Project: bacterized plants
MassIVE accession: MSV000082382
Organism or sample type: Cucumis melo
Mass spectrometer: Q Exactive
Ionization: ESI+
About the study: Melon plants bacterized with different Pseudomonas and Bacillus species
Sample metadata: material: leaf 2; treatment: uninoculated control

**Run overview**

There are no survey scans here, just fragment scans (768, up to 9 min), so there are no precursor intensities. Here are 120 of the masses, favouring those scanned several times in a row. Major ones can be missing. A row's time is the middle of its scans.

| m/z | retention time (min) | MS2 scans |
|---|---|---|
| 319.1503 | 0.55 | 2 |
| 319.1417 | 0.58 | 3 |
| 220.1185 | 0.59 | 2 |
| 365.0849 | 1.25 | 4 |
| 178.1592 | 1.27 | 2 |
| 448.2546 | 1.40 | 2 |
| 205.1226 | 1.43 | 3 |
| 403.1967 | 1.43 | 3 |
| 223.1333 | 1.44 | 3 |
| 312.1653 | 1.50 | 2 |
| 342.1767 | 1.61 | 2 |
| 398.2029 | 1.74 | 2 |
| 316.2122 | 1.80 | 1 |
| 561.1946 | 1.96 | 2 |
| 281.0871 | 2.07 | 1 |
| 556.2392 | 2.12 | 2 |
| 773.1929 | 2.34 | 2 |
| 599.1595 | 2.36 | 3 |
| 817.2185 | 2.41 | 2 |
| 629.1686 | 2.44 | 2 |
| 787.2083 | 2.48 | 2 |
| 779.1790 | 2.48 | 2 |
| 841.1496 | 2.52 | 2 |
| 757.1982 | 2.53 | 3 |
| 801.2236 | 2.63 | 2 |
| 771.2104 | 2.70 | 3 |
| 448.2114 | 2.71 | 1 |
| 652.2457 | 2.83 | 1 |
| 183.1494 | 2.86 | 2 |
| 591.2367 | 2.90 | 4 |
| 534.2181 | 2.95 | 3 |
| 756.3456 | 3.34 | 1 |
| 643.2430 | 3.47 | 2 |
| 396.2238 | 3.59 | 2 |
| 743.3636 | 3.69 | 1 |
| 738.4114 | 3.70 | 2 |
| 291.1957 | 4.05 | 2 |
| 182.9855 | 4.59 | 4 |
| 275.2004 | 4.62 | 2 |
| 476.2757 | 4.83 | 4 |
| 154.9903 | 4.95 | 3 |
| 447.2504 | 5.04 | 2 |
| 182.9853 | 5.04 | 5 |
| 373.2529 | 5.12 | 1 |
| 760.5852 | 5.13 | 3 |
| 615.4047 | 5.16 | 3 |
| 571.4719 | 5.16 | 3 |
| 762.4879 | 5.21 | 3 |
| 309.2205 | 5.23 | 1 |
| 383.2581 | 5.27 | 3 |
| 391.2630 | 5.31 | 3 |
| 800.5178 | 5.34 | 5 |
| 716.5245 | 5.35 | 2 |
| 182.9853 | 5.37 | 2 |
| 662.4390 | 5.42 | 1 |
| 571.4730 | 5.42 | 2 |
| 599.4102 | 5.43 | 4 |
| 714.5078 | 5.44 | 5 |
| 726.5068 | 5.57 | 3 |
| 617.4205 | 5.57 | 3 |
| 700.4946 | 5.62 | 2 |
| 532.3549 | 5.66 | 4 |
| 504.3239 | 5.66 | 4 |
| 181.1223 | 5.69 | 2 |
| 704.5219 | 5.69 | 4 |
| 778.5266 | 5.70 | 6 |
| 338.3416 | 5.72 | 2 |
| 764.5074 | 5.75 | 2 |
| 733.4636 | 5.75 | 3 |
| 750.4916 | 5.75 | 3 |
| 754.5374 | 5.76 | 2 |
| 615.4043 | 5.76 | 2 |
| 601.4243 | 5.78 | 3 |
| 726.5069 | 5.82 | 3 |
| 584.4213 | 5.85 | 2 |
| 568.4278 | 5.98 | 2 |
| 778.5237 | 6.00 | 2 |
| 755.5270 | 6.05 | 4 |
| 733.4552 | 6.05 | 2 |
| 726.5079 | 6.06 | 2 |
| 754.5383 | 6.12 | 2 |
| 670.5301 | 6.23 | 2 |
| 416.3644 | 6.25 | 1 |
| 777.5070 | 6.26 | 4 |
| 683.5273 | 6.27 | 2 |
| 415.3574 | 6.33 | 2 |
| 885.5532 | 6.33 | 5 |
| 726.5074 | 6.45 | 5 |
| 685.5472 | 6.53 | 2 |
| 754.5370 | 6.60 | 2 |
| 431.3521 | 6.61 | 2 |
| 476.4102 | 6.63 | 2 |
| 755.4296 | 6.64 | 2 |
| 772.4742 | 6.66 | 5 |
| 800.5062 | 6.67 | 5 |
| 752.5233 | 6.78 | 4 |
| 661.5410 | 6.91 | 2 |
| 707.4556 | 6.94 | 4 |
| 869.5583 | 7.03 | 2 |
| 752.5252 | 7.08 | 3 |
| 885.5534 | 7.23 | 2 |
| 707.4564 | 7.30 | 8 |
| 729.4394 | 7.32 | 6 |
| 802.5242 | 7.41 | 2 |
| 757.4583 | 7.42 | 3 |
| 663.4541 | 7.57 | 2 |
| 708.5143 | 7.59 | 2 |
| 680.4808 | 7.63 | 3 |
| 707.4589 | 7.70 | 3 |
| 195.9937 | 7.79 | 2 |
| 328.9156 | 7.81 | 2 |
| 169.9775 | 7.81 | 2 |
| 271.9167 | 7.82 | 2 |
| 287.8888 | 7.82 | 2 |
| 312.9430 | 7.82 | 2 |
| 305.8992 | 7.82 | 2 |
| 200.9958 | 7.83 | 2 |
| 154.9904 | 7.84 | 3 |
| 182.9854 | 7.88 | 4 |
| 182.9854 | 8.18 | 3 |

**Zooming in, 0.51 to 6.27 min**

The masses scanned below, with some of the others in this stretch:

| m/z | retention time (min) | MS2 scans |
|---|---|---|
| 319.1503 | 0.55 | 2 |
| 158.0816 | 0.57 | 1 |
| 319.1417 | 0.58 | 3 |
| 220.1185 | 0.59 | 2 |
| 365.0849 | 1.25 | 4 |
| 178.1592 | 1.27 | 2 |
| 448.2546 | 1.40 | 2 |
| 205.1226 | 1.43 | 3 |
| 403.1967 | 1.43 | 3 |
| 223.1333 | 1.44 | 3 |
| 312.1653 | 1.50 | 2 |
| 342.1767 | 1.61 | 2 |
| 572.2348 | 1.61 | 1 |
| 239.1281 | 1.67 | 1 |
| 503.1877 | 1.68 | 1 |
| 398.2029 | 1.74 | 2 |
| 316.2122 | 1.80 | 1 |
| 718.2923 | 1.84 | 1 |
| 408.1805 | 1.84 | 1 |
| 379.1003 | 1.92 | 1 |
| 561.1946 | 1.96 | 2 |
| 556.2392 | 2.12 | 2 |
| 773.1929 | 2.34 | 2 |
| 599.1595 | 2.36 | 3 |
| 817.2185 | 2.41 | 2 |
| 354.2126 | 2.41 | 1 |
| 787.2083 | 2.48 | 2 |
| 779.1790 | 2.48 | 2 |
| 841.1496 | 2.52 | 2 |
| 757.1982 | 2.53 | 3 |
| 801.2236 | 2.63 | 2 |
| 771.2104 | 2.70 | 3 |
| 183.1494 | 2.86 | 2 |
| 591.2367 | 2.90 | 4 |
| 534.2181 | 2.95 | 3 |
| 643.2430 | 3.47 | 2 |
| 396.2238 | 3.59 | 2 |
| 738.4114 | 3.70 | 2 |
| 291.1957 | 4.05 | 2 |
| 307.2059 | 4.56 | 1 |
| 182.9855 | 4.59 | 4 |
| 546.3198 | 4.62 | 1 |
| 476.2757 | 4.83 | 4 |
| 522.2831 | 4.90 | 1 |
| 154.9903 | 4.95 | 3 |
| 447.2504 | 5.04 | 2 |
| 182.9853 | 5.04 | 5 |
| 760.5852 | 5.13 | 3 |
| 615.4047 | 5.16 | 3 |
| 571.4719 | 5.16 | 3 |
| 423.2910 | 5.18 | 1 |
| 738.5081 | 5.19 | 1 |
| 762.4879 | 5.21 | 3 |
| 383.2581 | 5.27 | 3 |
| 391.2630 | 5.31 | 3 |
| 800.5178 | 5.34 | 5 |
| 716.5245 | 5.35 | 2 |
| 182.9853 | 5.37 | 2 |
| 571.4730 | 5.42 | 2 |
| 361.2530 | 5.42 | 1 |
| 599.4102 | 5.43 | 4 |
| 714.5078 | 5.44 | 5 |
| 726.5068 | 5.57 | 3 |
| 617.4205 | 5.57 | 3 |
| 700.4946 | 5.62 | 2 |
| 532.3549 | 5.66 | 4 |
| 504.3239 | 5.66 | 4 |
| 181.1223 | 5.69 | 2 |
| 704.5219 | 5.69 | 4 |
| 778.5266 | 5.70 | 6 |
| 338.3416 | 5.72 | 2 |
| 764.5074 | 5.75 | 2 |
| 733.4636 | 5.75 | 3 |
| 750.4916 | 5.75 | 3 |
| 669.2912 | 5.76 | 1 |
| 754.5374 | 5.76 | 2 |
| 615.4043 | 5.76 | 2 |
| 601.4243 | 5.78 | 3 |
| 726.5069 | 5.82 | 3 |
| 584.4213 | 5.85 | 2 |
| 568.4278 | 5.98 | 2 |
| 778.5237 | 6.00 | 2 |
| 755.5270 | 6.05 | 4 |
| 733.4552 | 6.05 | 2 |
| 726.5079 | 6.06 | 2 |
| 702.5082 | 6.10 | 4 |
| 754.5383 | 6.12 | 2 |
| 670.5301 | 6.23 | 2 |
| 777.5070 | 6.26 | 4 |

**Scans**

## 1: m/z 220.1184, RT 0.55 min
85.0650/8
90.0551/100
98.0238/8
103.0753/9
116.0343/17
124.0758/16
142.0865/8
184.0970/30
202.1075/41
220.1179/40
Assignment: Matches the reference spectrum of pantothenic acid. Formula C9H17NO5, ion [M+H]+, structure C(=O)(NCCC(=O)O)C(O)C(C)(C)CO. Regioisomers cannot be ruled out by MS2. Compound class: Organic oxygen compounds / Organooxygen compounds.
Peak assignments: m/z 85.0650 C5H9O+ loss of C4H9NO4; m/z 90.0551 C3H8NO2+ loss of C6H10O3; m/z 98.0238 C4H4NO2+; m/z 103.0753 C5H11O2+ from *C(O)C(C)(C)CO; m/z 116.0343 C4H6NO3+ from *C(=O)NCCC(=O)O; m/z 124.0758 C7H10NO+; m/z 142.0865 C7H12NO2+ loss of C2H6O3; m/z 184.0970 C9H14NO3+ loss of 2 H2O; m/z 202.1075 C9H16NO4+ loss of H2O; m/z 220.1179 C9H18NO5+ precursor

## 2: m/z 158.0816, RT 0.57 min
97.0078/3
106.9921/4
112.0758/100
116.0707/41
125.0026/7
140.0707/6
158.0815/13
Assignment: [M+H]+ of C7H11NO3: N-acetylproline, CC(=O)N1CCCC1C(=O)O. Class: Carboxylic acids and derivatives.
Ranked candidates for C7H11NO3 [M+H]+: N-acetylproline, CC(=O)N1CCCC1C(=O)O 92%; other 8%
Peak assignments: m/z 112.0758 C6H10NO+ loss of CH2O2; m/z 116.0707 C5H10NO2+ loss of C2H2O; m/z 140.0707 C7H10NO2+ loss of H2O; m/z 158.0815 C7H12NO3+ precursor

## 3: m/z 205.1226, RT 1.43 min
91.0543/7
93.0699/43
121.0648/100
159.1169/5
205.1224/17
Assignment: Ion formula C13H17O2+; adduct and structure open.
Peak assignments: m/z 91.0543 C7H7+ loss of C6H10O2; m/z 93.0699 C7H9+ loss of C6H8O2; m/z 121.0648 C8H9O+ loss of C5H8O; m/z 159.1169 C12H15+ loss of CH2O2; m/z 205.1224 C13H17O2+ precursor

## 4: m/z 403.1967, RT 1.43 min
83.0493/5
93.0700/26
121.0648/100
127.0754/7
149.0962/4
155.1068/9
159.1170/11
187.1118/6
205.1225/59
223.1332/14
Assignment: Likely formula C19H30O9 ([M+H]+, ion C19H31O9+).
Peak assignments: m/z 83.0493 C5H7O+; m/z 93.0700 C7H9+; m/z 121.0648 C8H9O+; m/z 127.0754 C7H11O2+; m/z 155.1068 C9H15O2+; m/z 159.1170 C12H15+; m/z 187.1118 C13H15O+; m/z 205.1225 C13H17O2+ loss of C6H14O7; m/z 223.1332 C13H19O3+ loss of C6H12O6

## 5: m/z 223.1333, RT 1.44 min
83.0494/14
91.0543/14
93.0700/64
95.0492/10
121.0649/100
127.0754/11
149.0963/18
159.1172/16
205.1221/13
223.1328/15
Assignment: Level 3: related to the [M+H-H2O]+ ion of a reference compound, CC(=O)CCCCC(=O)CCCCC(=O)O, with +C (+12.0000 Da). Ion formula C13H19O3+. The link is tentative.
Peak assignments: m/z 83.0494 C5H7O+ loss of C8H12O2; m/z 91.0543 C7H7+ loss of C6H12O3; m/z 93.0700 C7H9+ loss of C6H10O3; m/z 95.0492 C6H7O+ loss of C7H12O2; m/z 121.0649 C8H9O+ loss of C5H10O2; m/z 127.0754 C7H11O2+ loss of C6H8O; m/z 159.1172 C12H15+ loss of CH2O2 + H2O; m/z 205.1221 C13H17O2+ loss of H2O; m/z 223.1328 C13H19O3+ precursor

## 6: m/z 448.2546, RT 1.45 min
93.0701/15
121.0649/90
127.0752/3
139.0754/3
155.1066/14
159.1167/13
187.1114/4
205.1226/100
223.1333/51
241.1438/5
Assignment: Best ion formula, uncertain: C21H38NO9+.
Peak assignments: m/z 93.0701 C7H9+; m/z 121.0649 C8H9O+; m/z 155.1066 C9H15O2+; m/z 159.1167 C12H15+; m/z 205.1226 C13H17O2+; m/z 223.1333 C13H19O3+; m/z 241.1438 C13H21O4+

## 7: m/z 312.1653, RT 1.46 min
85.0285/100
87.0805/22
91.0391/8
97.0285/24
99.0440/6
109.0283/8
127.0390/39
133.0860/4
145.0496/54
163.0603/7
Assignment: Likely formula C12H22O8 ([M+NH4]+, ion C12H26NO8+).
Peak assignments: m/z 85.0285 C4H5O2+; m/z 87.0805 C5H11O+; m/z 91.0391 C3H7O3+; m/z 97.0285 C5H5O2+; m/z 99.0440 C5H7O2+; m/z 109.0283 C6H5O2+; m/z 127.0390 C6H7O3+; m/z 145.0496 C6H9O4+; m/z 163.0603 C6H11O5+ loss of C6H15NO3

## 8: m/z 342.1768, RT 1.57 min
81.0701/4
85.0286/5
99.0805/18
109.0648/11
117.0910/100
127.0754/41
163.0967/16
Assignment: Likely formula C13H24O9 ([M+NH4]+, ion C13H28NO9+). Class: Fatty Acyls.
Peak assignments: m/z 85.0286 C4H5O2+; m/z 99.0805 C6H11O+; m/z 109.0648 C7H9O+; m/z 117.0910 C6H13O2+; m/z 127.0754 C7H11O2+; m/z 163.0967 C7H15O4+ loss of C6H13NO5

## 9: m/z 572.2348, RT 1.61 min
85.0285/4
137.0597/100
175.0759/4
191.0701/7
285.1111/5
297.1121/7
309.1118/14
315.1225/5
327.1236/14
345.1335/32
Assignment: Likely formula C26H34O13 ([M+NH4]+, ion C26H38NO13+).
Ranked candidates for C26H34O13 [M+NH4]+: COc1cc(C2OCC(O)(Cc3ccc(OC4OC(CO)C(O)C(O)C4O)c(OC)c3)C2(O)CO)ccc1O 6%; COc1cc(CC2(O)COC(c3ccc(OC4OC(CO)C(O)C(O)C4O)c(OC)c3)C2(O)CO)ccc1O 4%; other 90%
Peak assignments: m/z 85.0285 C4H5O2+; m/z 137.0597 C8H9O2+; m/z 191.0701 C11H11O3+; m/z 297.1121 C18H17O4+; m/z 309.1118 C19H17O4+; m/z 315.1225 C18H19O5+; m/z 345.1335 C19H21O6+

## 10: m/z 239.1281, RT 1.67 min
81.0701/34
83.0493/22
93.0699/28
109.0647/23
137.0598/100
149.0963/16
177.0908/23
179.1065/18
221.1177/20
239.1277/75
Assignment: Ion formula C13H19O4+; adduct and structure open.
Peak assignments: m/z 81.0701 C6H9+ loss of C7H10O4; m/z 83.0493 C5H7O+ loss of C8H12O3; m/z 93.0699 C7H9+ loss of C6H10O4; m/z 109.0647 C7H9O+ loss of C6H10O3; m/z 137.0598 C8H9O2+ loss of C5H10O2; m/z 149.0963 C10H13O+ loss of C3H6O3; m/z 177.0908 C11H13O2+ loss of C2H6O2; m/z 179.1065 C11H15O2+ loss of C2H4O2; m/z 221.1177 C13H17O3+ loss of H2O; m/z 239.1277 C13H19O4+ precursor

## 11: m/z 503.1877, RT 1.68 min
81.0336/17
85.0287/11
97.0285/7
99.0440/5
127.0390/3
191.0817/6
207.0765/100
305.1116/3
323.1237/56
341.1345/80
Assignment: Likely formula C21H30N2O12 ([M+H]+, ion C21H31N2O12+).
Peak assignments: m/z 81.0336 C5H5O+; m/z 85.0287 C4H5O2+; m/z 97.0285 C5H5O2+; m/z 99.0440 C5H7O2+; m/z 191.0817 C10H11N2O2+; m/z 207.0765 C10H11N2O3+; m/z 323.1237 C15H19N2O6+ loss of C6H12O6; m/z 341.1345 C15H21N2O7+ loss of C6H10O5

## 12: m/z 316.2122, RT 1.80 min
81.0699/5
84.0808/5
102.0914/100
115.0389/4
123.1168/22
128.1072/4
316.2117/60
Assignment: Likely formula C16H29NO5 ([M+H]+, ion C16H30NO5+). Class: Fatty Acyls.
Ranked candidates for C16H29NO5 [M+H]+: COC(=O)CCC(=O)OCCN1C(C)(C)CC(O)CC1(C)C 11%; CC1(C)CC(OC(=O)CCCC(=O)O)CC(C)(C)N1CCO (in silico) 3%; COC(=O)CCC(=O)OC1CC(C)(C)N(CCO)C(C)(C)C1 (in silico) 3%; other 83%
Peak assignments: m/z 81.0699 C6H9+; m/z 84.0808 C5H10N+; m/z 102.0914 C5H12NO+; m/z 115.0389 C5H7O3+; m/z 123.1168 C9H15+ loss of C7H15NO5; m/z 128.1072 C7H14NO+ loss of C9H16O4; m/z 316.2117 C16H30NO5+ precursor

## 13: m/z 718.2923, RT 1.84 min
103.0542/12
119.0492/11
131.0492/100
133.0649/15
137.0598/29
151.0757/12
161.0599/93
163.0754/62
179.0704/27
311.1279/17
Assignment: Likely formula C32H44O17 ([M+NH4]+, ion C32H48NO17+).
Ranked candidates for C32H44O17 [M+NH4]+: COc1cc(C=CCOC2OC(CO)C(O)C(O)C2O)ccc1OC(CO)C(O)c1ccc(OC2OC(CO)C(O)C(O)C2O)c(OC)c1 14%; COc1cc(C=CCO)ccc1OC(CO)C(OC1OC(CO)C(O)C(O)C1O)c1ccc(OC2OC(CO)C(O)C(O)C2O)c(OC)c1 (in silico) 3%; other 83%
Peak assignments: m/z 103.0542 C8H7+; m/z 119.0492 C8H7O+; m/z 131.0492 C9H7O+; m/z 133.0649 C9H9O+; m/z 137.0598 C8H9O2+; m/z 151.0757 C9H11O2+; m/z 161.0599 C10H9O2+; m/z 163.0754 C10H11O2+; m/z 179.0704 C10H11O3+; m/z 311.1279 C19H19O4+

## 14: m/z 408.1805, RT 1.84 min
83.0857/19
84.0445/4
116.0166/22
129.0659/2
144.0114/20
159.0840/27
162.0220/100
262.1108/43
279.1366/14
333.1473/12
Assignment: Likely formula C16H29N3O7S ([M+H]+, ion C16H30N3O7S+). Class: Carboxylic acids and derivatives.
Peak assignments: m/z 83.0857 C6H11+; m/z 84.0445 C4H6NO+; m/z 116.0166 C4H6NOS+; m/z 144.0114 C5H6NO2S+; m/z 159.0840 C8H15OS+; m/z 162.0220 C5H8NO3S+; m/z 262.1108 C11H20NO4S+ loss of C5H10N2O3; m/z 279.1366 C11H23N2O4S+ loss of C5H7NO3; m/z 333.1473 C14H25N2O5S+ loss of C2H5NO2

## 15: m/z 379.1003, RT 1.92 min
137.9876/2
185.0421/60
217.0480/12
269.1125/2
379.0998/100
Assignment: Likely formula C16H20O9 ([M+Na]+, ion C16H20NaO9+).
Ranked candidates for C16H20O9 [M+Na]+: Feruloyl Hexoside, COc1cc(C=CC(=O)OC2OC(CO)C(O)C(O)C2O)ccc1O 12%; COc1cc(C=CC(=O)O)ccc1OC1OC(CO)C(O)C(O)C1O 10%; COc1ccc(C=CC(=O)O)cc1OC1OC(CO)C(O)C(O)C1O 4%; other 74%
Peak assignments: m/z 185.0421 C6H10NaO5+ loss of C10H10O4; m/z 217.0480 C10H10NaO4+ loss of C6H10O5; m/z 379.0998 C16H20NaO9+ precursor

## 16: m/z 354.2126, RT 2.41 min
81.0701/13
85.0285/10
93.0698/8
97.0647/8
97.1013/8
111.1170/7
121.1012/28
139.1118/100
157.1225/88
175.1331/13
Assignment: Likely formula C15H28O8 ([M+NH4]+, ion C15H32NO8+).
Peak assignments: m/z 81.0701 C6H9+; m/z 85.0285 C4H5O2+; m/z 93.0698 C7H9+; m/z 97.0647 C6H9O+; m/z 97.1013 C7H13+; m/z 111.1170 C8H15+; m/z 121.1012 C9H13+; m/z 139.1118 C9H15O+; m/z 157.1225 C9H17O2+ loss of C6H15NO6; m/z 175.1331 C9H19O3+ loss of C6H13NO5

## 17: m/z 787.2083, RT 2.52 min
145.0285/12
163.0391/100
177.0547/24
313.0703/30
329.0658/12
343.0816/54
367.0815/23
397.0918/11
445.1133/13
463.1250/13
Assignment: Likely formula C37H38O19 ([M+H]+, ion C37H39O19+). Class: Flavonoids.
Ranked candidates for C37H38O19 [M+H]+: COc1cc(-c2cc(=O)c3c(O)c(C4OC(CO)C(O)C(O)C4OC4OC(COC(=O)C=Cc5ccc(O)c(O)c5)C(O)C(O)C4O)c(O)cc3o2)ccc1O (in silico) 9%; COc1cc2oc(-c3ccc(O)c(O)c3)cc(=O)c2c(O)c1C1OC(CO)C(O)C(O)C1OC1OC(COC(=O)C=Cc2ccc(O)c(O)c2)C(O)C(O)C1O (in silico) 6%; other 85%
Peak assignments: m/z 145.0285 C9H5O2+; m/z 163.0391 C9H7O3+; m/z 177.0547 C10H9O3+; m/z 313.0703 C17H13O6+; m/z 329.0658 C17H13O7+; m/z 343.0816 C18H15O7+; m/z 367.0815 C20H15O7+; m/z 397.0918 C21H17O8+; m/z 445.1133 C22H21O10+; m/z 463.1250 C22H23O11+

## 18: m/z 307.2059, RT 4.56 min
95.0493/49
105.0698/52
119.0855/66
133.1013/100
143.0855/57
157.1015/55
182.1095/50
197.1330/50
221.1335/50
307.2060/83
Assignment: Best ion formula, uncertain: C22H27O+.
Peak assignments: m/z 95.0493 C6H7O+; m/z 105.0698 C8H9+; m/z 119.0855 C9H11+ loss of C13H16O; m/z 133.1013 C10H13+ loss of C12H14O; m/z 143.0855 C11H11+ loss of C11H16O; m/z 157.1015 C12H13+ loss of C10H14O; m/z 182.1095 C14H14+•; m/z 197.1330 C15H17+ loss of C7H10O; m/z 221.1335 C17H17+ loss of C5H10O; m/z 307.2060 C22H27O+ precursor

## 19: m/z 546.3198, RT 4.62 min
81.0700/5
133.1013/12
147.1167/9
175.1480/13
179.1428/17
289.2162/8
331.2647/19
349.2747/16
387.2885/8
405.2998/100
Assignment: Likely formula C27H48NO8P ([M+H]+, ion C27H49NO8P+). Class: Glycerophospholipids.
Ranked candidates for C27H48NO8P [M+H]+: CCCCCc1oc(C=CCCCCCCCCC(=O)OC(CO)COP(=O)(O)OCCN)c(C)c1C (in silico) 7%; other 93%
Peak assignments: m/z 81.0700 C6H9+; m/z 133.1013 C10H13+; m/z 147.1167 C11H15+; m/z 175.1480 C13H19+; m/z 179.1428 C12H19O+; m/z 289.2162 C19H29O2+; m/z 349.2747 C22H37O3+ loss of C5H12NO5P; m/z 387.2885 C25H39O3+; m/z 405.2998 C25H41O4+ loss of C2H8NO4P

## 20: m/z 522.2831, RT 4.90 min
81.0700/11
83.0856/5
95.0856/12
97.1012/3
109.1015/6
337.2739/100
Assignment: Ion formula C24H45NO9P+; adduct and structure open. Class: Glycerophospholipids.
Peak assignments: m/z 81.0700 C6H9+; m/z 83.0856 C6H11+; m/z 95.0856 C7H11+; m/z 109.1015 C8H13+; m/z 337.2739 C21H37O3+ loss of C3H8NO6P

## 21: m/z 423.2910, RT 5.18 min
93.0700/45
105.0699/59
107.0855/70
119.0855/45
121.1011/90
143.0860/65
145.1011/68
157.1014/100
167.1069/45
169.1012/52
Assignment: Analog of Drospirenone (CC12CCC(=O)C=C1C1CC1C1C2CCC2(C)C1C1CC1C21CCC(=O)O1); mass difference +56.0626, +C4H8. Formula C28H38O3, [M+H]+. The link is tentative.
Peak assignments: m/z 105.0699 C8H9+; m/z 107.0855 C8H11+; m/z 119.0855 C9H11+; m/z 121.1011 C9H13+; m/z 143.0860 C11H11+; m/z 145.1011 C11H13+; m/z 157.1014 C12H13+; m/z 167.1069 C10H15O2+; m/z 169.1012 C13H13+

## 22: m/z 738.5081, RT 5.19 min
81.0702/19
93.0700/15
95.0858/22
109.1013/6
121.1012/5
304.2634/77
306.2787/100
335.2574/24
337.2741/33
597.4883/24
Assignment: Likely formula C41H72NO8P ([M+H]+, ion C41H73NO8P+). Class: Glycerophospholipids.
Peak assignments: m/z 81.0702 C6H9+; m/z 93.0700 C7H9+; m/z 95.0858 C7H11+; m/z 109.1013 C8H13+; m/z 121.1012 C9H13+; m/z 304.2634 C20H34NO+; m/z 306.2787 C20H36NO+; m/z 335.2574 C21H35O3+; m/z 337.2741 C21H37O3+; m/z 597.4883 C39H65O4+ loss of C2H8NO4P

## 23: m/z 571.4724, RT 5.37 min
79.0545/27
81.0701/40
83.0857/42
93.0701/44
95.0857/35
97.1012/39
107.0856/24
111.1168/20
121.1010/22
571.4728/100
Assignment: Ion formula C37H63O4+; adduct and structure open. Class: Glycerolipids.
Peak assignments: m/z 79.0545 C6H7+; m/z 81.0701 C6H9+; m/z 83.0857 C6H11+; m/z 93.0701 C7H9+; m/z 95.0857 C7H11+; m/z 97.1012 C7H13+; m/z 107.0856 C8H11+; m/z 111.1168 C8H15+; m/z 121.1010 C9H13+; m/z 571.4728 C37H63O4+ precursor

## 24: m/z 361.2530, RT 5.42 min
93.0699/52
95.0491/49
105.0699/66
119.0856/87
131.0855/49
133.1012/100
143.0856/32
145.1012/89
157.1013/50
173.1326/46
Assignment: Level 4: C26H33O+.
Peak assignments: m/z 93.0699 C7H9+; m/z 95.0491 C6H7O+; m/z 105.0699 C8H9+; m/z 119.0856 C9H11+; m/z 131.0855 C10H11+; m/z 133.1012 C10H13+; m/z 143.0856 C11H11+; m/z 145.1012 C11H13+; m/z 157.1013 C12H13+; m/z 173.1326 C13H17+ loss of C13H16O

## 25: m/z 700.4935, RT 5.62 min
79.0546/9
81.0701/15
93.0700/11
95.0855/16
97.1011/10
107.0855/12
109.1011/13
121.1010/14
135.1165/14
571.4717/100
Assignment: Likely formula C38H67O8P ([M+NH4]+, ion C38H71NO8P+).
Ranked candidates for C38H67O8P [M+NH4]+: CCC=CCC=CCC=CCCCCCCCC(=O)OC(COC(=O)CCCCCCCC=CCCCCCC)COP(=O)(O)OC 28%; CCC=CCC=CCC=CCCCCCC(=O)OC(COC(=O)CCCCCCCC=CCCCCCCCC)COP(=O)(O)OC 22%; CCC=CCC=CCC=CCCCCCCCCCC(=O)OC(COC(=O)CCCCCCCC=CCCCC)COP(=O)(O)OC 6%; other 44%
Peak assignments: m/z 79.0546 C6H7+; m/z 81.0701 C6H9+; m/z 93.0700 C7H9+; m/z 95.0855 C7H11+; m/z 97.1011 C7H13+; m/z 107.0855 C8H11+; m/z 109.1011 C8H13+; m/z 121.1010 C9H13+; m/z 135.1165 C10H15+; m/z 571.4717 C37H63O4+

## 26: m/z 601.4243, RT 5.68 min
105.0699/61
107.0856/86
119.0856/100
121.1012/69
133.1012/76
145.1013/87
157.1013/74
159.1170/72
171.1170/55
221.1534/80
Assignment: Ion formula C40H57O4+; adduct and structure open. Class: Prenol lipids.
Peak assignments: m/z 105.0699 C8H9+; m/z 107.0856 C8H11+; m/z 119.0856 C9H11+; m/z 121.1012 C9H13+; m/z 133.1012 C10H13+; m/z 145.1013 C11H13+; m/z 157.1013 C12H13+; m/z 159.1170 C12H15+; m/z 171.1170 C13H15+; m/z 221.1534 C14H21O2+

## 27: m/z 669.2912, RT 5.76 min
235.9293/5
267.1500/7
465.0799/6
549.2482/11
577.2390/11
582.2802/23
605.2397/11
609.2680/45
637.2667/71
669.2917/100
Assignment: Likely formula C37H40N4O8 ([M+H]+, ion C37H41N4O8+). Class: Tetrapyrroles and derivatives.
Peak assignments: m/z 267.1500 C17H19N2O+; m/z 605.2397 C35H33N4O6+; m/z 637.2667 C36H37N4O7+ loss of CH4O; m/z 669.2917 C37H41N4O8+ precursor

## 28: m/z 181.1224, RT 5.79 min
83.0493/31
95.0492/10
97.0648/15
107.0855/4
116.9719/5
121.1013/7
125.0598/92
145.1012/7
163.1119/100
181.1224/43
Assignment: Ion formula C11H17O2+; adduct and structure open.
Peak assignments: m/z 83.0493 C5H7O+ loss of C6H10O; m/z 95.0492 C6H7O+ loss of C5H10O; m/z 97.0648 C6H9O+ loss of C5H8O; m/z 107.0855 C8H11+ loss of C3H6O2; m/z 121.1013 C9H13+ loss of C2H4O2; m/z 125.0598 C7H9O2+ loss of C4H8; m/z 145.1012 C11H13+ loss of 2 H2O; m/z 163.1119 C11H15O+ loss of H2O; m/z 181.1224 C11H17O2+ precursor

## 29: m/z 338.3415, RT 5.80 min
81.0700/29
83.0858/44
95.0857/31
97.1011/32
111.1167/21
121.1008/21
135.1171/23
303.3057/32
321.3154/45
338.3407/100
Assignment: Lipid FA 22:1 amide (C22H43NO, [M+H]+); chains and positions are not fixed.
Peak assignments: m/z 81.0700 C6H9+; m/z 83.0858 C6H11+; m/z 95.0857 C7H11+; m/z 97.1011 C7H13+; m/z 111.1167 C8H15+; m/z 121.1008 C9H13+; m/z 135.1171 C10H15+; m/z 303.3057 C22H39+ loss of H2O + NH3; m/z 321.3154 C22H41O+ loss of NH3; m/z 338.3407 C22H44NO+ precursor

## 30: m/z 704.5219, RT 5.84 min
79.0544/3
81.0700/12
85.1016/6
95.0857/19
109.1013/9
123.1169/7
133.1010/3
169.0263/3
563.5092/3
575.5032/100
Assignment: Ion formula C38H75NO8P+; adduct and structure open. Class: Glycerophospholipids.
Peak assignments: m/z 81.0700 C6H9+; m/z 85.1016 C6H13+; m/z 95.0857 C7H11+; m/z 109.1013 C8H13+; m/z 123.1169 C9H15+; m/z 575.5032 C37H67O4+

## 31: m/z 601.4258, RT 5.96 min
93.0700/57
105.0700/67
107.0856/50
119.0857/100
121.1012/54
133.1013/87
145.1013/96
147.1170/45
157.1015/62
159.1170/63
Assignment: Ion formula C40H57O4+; adduct and structure open. Class: Prenol lipids.
Peak assignments: m/z 93.0700 C7H9+; m/z 105.0700 C8H9+; m/z 107.0856 C8H11+; m/z 119.0857 C9H11+; m/z 121.1012 C9H13+; m/z 133.1013 C10H13+; m/z 145.1013 C11H13+; m/z 147.1170 C11H15+; m/z 157.1015 C12H13+; m/z 159.1170 C12H15+

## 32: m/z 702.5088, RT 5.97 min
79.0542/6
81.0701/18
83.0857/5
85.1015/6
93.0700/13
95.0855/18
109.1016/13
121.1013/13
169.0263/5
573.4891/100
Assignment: Ion formula C38H73NO8P+; adduct and structure open. Class: Glycerophospholipids.
Peak assignments: m/z 79.0542 C6H7+; m/z 81.0701 C6H9+; m/z 83.0857 C6H11+; m/z 85.1015 C6H13+; m/z 93.0700 C7H9+; m/z 95.0855 C7H11+; m/z 109.1016 C8H13+; m/z 121.1013 C9H13+; m/z 169.0263 C4H10O5P+; m/z 573.4891 C37H65O4+

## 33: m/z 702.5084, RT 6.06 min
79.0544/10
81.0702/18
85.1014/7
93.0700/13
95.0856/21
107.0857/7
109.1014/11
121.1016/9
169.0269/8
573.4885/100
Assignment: Ion formula C38H73NO8P+; adduct and structure open. Class: Glycerophospholipids.
Peak assignments: m/z 79.0544 C6H7+; m/z 81.0702 C6H9+; m/z 85.1014 C6H13+; m/z 93.0700 C7H9+; m/z 95.0856 C7H11+; m/z 107.0857 C8H11+; m/z 109.1014 C8H13+; m/z 121.1016 C9H13+; m/z 169.0269 C4H10O5P+; m/z 573.4885 C37H65O4+

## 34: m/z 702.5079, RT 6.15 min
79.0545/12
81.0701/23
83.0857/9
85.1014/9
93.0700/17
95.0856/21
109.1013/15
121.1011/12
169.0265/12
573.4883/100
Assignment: Ion formula C38H73NO8P+; adduct and structure open. Class: Glycerophospholipids.
Peak assignments: m/z 79.0545 C6H7+; m/z 81.0701 C6H9+; m/z 83.0857 C6H11+; m/z 85.1014 C6H13+; m/z 93.0700 C7H9+; m/z 95.0856 C7H11+; m/z 109.1013 C8H13+; m/z 121.1011 C9H13+; m/z 169.0265 C4H10O5P+; m/z 573.4883 C37H65O4+

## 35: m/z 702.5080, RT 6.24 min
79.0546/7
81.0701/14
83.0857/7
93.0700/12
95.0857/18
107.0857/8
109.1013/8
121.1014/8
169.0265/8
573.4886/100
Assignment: Ion formula C38H73NO8P+; adduct and structure open. Class: Glycerophospholipids.
Peak assignments: m/z 79.0546 C6H7+; m/z 81.0701 C6H9+; m/z 83.0857 C6H11+; m/z 93.0700 C7H9+; m/z 95.0857 C7H11+; m/z 107.0857 C8H11+; m/z 109.1013 C8H13+; m/z 121.1014 C9H13+; m/z 169.0265 C4H10O5P+; m/z 573.4886 C37H65O4+

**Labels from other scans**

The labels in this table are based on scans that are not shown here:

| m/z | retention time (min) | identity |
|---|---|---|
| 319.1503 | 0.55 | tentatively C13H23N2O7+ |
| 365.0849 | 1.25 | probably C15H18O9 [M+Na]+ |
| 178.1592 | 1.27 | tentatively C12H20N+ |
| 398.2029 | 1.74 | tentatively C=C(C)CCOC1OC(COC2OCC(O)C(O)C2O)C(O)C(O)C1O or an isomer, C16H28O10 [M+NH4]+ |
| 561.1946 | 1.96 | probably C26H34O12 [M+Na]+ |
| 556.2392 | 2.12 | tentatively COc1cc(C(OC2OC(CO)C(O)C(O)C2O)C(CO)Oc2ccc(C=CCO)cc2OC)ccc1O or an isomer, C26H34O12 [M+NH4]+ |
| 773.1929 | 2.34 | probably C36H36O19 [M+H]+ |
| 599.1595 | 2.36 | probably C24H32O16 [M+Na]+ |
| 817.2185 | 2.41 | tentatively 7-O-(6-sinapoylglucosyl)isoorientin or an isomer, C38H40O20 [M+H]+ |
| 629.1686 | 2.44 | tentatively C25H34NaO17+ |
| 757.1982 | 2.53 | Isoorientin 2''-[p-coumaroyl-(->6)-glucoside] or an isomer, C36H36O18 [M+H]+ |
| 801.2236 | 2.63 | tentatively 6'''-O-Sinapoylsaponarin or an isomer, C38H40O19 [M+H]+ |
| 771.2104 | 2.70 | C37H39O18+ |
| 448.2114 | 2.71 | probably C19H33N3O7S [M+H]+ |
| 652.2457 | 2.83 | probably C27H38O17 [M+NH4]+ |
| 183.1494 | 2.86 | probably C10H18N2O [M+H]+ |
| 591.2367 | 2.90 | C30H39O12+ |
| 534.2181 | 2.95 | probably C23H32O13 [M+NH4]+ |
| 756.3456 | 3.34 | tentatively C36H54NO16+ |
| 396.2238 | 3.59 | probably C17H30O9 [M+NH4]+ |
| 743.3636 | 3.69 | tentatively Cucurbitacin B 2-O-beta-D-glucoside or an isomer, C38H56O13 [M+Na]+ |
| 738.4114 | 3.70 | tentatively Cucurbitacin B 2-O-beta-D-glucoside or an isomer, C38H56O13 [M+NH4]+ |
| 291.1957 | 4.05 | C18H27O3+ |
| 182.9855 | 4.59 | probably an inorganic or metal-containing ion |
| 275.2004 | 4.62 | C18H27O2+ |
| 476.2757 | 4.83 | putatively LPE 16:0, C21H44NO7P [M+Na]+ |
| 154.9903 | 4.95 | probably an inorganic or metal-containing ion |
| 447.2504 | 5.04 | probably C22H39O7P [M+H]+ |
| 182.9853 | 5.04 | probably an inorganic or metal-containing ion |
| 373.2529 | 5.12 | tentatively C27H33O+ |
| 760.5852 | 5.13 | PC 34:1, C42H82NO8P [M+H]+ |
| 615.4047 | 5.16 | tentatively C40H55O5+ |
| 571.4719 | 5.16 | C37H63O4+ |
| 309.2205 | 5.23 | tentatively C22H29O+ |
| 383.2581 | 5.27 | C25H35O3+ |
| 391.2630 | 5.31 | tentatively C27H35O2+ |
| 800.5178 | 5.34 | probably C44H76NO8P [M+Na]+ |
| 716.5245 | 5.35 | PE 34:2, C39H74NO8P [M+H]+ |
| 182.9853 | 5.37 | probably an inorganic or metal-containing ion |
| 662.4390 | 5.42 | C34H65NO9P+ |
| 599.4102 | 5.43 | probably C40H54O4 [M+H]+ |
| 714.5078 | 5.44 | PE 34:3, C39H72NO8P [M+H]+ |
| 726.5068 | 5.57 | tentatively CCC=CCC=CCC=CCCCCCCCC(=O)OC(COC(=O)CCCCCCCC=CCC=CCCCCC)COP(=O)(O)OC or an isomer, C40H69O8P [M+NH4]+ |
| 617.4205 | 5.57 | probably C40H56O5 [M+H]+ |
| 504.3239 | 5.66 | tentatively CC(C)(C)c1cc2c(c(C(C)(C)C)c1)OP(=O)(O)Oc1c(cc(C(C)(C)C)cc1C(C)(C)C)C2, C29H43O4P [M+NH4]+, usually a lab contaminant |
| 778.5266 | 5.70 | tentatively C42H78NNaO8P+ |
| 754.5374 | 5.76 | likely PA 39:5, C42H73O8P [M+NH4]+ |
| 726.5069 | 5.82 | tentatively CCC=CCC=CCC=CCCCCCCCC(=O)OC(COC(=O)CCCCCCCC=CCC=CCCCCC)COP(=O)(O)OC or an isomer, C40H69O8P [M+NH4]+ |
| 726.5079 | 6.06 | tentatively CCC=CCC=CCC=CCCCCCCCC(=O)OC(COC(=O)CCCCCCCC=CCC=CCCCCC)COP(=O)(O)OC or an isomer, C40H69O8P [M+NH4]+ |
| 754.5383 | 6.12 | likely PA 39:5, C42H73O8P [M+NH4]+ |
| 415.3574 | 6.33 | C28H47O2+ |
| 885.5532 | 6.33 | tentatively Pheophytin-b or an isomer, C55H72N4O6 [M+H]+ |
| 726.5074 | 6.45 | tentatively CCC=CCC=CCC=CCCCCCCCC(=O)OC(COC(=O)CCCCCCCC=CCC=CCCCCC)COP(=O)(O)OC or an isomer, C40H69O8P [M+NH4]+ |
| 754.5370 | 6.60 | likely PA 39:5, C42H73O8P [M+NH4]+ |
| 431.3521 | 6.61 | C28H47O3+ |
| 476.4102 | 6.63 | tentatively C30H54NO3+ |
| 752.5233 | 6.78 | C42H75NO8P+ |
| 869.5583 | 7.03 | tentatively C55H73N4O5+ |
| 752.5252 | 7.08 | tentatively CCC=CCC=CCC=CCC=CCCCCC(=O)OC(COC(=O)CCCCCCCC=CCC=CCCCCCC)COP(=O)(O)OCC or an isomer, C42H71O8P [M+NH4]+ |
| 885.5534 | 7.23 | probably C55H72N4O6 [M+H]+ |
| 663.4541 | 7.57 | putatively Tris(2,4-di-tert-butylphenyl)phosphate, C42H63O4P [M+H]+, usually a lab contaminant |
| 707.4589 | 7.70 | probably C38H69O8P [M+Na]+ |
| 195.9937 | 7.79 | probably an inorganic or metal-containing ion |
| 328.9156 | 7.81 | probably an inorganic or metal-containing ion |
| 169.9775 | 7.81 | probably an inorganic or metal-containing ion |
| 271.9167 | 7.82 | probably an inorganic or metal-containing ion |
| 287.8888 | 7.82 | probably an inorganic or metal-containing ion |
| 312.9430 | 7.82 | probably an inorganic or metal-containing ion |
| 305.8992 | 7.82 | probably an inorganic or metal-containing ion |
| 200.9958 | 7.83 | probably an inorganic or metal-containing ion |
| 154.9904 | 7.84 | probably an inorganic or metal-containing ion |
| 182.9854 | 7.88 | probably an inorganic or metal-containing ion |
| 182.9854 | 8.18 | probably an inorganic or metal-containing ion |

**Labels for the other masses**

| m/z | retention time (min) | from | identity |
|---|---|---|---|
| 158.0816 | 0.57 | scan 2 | N-acetylproline, C7H11NO3 [M+H]+ |
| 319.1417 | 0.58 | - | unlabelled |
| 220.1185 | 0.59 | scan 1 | putatively pantothenic acid, C9H17NO5 [M+H]+ |
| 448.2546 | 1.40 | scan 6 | tentatively C21H38NO9+ |
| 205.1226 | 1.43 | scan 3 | C13H17O2+ |
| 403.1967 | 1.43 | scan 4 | probably C19H30O9 [M+H]+ |
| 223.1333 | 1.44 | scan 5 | C13H19O3+ |
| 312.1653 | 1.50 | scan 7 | probably C12H22O8 [M+NH4]+ |
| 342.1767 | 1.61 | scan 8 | probably C13H24O9 [M+NH4]+ |
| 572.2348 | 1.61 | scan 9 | probably C26H34O13 [M+NH4]+ |
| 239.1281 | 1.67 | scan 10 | C13H19O4+ |
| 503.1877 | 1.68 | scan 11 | probably C21H30N2O12 [M+H]+ |
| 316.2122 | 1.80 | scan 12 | probably C16H29NO5 [M+H]+ |
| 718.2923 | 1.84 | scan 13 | probably C32H44O17 [M+NH4]+ |
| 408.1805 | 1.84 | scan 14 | probably C16H29N3O7S [M+H]+ |
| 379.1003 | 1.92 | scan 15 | probably C16H20O9 [M+Na]+ |
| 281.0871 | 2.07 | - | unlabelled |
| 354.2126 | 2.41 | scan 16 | probably C15H28O8 [M+NH4]+ |
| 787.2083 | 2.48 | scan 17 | probably C37H38O19 [M+H]+ |
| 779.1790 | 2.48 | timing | probably [M+Na]+ of the molecule that gives 757.1982 (C36H36O18) |
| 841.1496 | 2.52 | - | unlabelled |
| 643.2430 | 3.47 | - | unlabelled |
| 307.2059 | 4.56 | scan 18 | tentatively C22H27O+ |
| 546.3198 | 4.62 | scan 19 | probably C27H48NO8P [M+H]+ |
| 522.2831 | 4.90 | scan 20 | C24H45NO9P+ |
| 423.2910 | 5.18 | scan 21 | probably C28H38O3 [M+H]+ |
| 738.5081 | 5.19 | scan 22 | probably C41H72NO8P [M+H]+ |
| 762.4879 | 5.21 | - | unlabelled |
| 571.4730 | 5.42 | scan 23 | C37H63O4+ |
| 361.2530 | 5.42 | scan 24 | C26H33O+ |
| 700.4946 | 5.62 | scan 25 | probably C38H67O8P [M+NH4]+ |
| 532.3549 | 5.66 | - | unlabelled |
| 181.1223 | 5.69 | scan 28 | C11H17O2+ |
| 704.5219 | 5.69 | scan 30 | C38H75NO8P+ |
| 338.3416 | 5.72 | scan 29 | FA 22:1 amide, C22H43NO [M+H]+, usually a lab contaminant |
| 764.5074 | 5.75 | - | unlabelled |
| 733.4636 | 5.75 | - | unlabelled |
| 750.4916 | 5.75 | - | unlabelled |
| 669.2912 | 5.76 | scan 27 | probably C37H40N4O8 [M+H]+ |
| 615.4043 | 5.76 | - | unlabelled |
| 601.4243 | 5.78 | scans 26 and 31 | C40H57O4+ |
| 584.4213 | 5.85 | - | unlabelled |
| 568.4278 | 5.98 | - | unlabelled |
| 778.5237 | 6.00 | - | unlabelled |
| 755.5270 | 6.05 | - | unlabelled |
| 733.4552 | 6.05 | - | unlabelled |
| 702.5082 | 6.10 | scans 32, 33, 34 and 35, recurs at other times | C38H73NO8P+ (perhaps background, or a peak's tail) |
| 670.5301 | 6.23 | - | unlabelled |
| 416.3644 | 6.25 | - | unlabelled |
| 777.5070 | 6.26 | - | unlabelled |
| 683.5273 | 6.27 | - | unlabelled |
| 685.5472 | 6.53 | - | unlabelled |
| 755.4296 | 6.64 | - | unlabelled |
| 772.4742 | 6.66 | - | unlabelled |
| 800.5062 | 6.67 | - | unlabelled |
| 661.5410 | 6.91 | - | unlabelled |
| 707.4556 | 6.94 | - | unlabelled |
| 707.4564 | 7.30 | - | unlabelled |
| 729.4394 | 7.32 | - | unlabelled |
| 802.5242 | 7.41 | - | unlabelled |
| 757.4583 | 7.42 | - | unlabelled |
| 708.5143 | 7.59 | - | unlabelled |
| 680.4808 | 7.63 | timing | probably [M+NH4]+ of the molecule that gives 663.4541 (putatively Tris(2,4-di-tert-butylphenyl)phosphate), usually a lab contaminant |

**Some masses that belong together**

- At 2.53 min, 2 masses probably come from one molecule, Isoorientin 2''-[p-coumaroyl-(->6)-glucoside] or an isomer (C36H36O18): 757.1982 [M+H]+ and 779.1790 [M+Na]+.
- At 7.57 min, 2 masses probably come from one molecule, putatively Tris(2,4-di-tert-butylphenyl)phosphate (C42H63O4P), usually a lab contaminant: 663.4541 [M+H]+ and 680.4808 [M+NH4]+.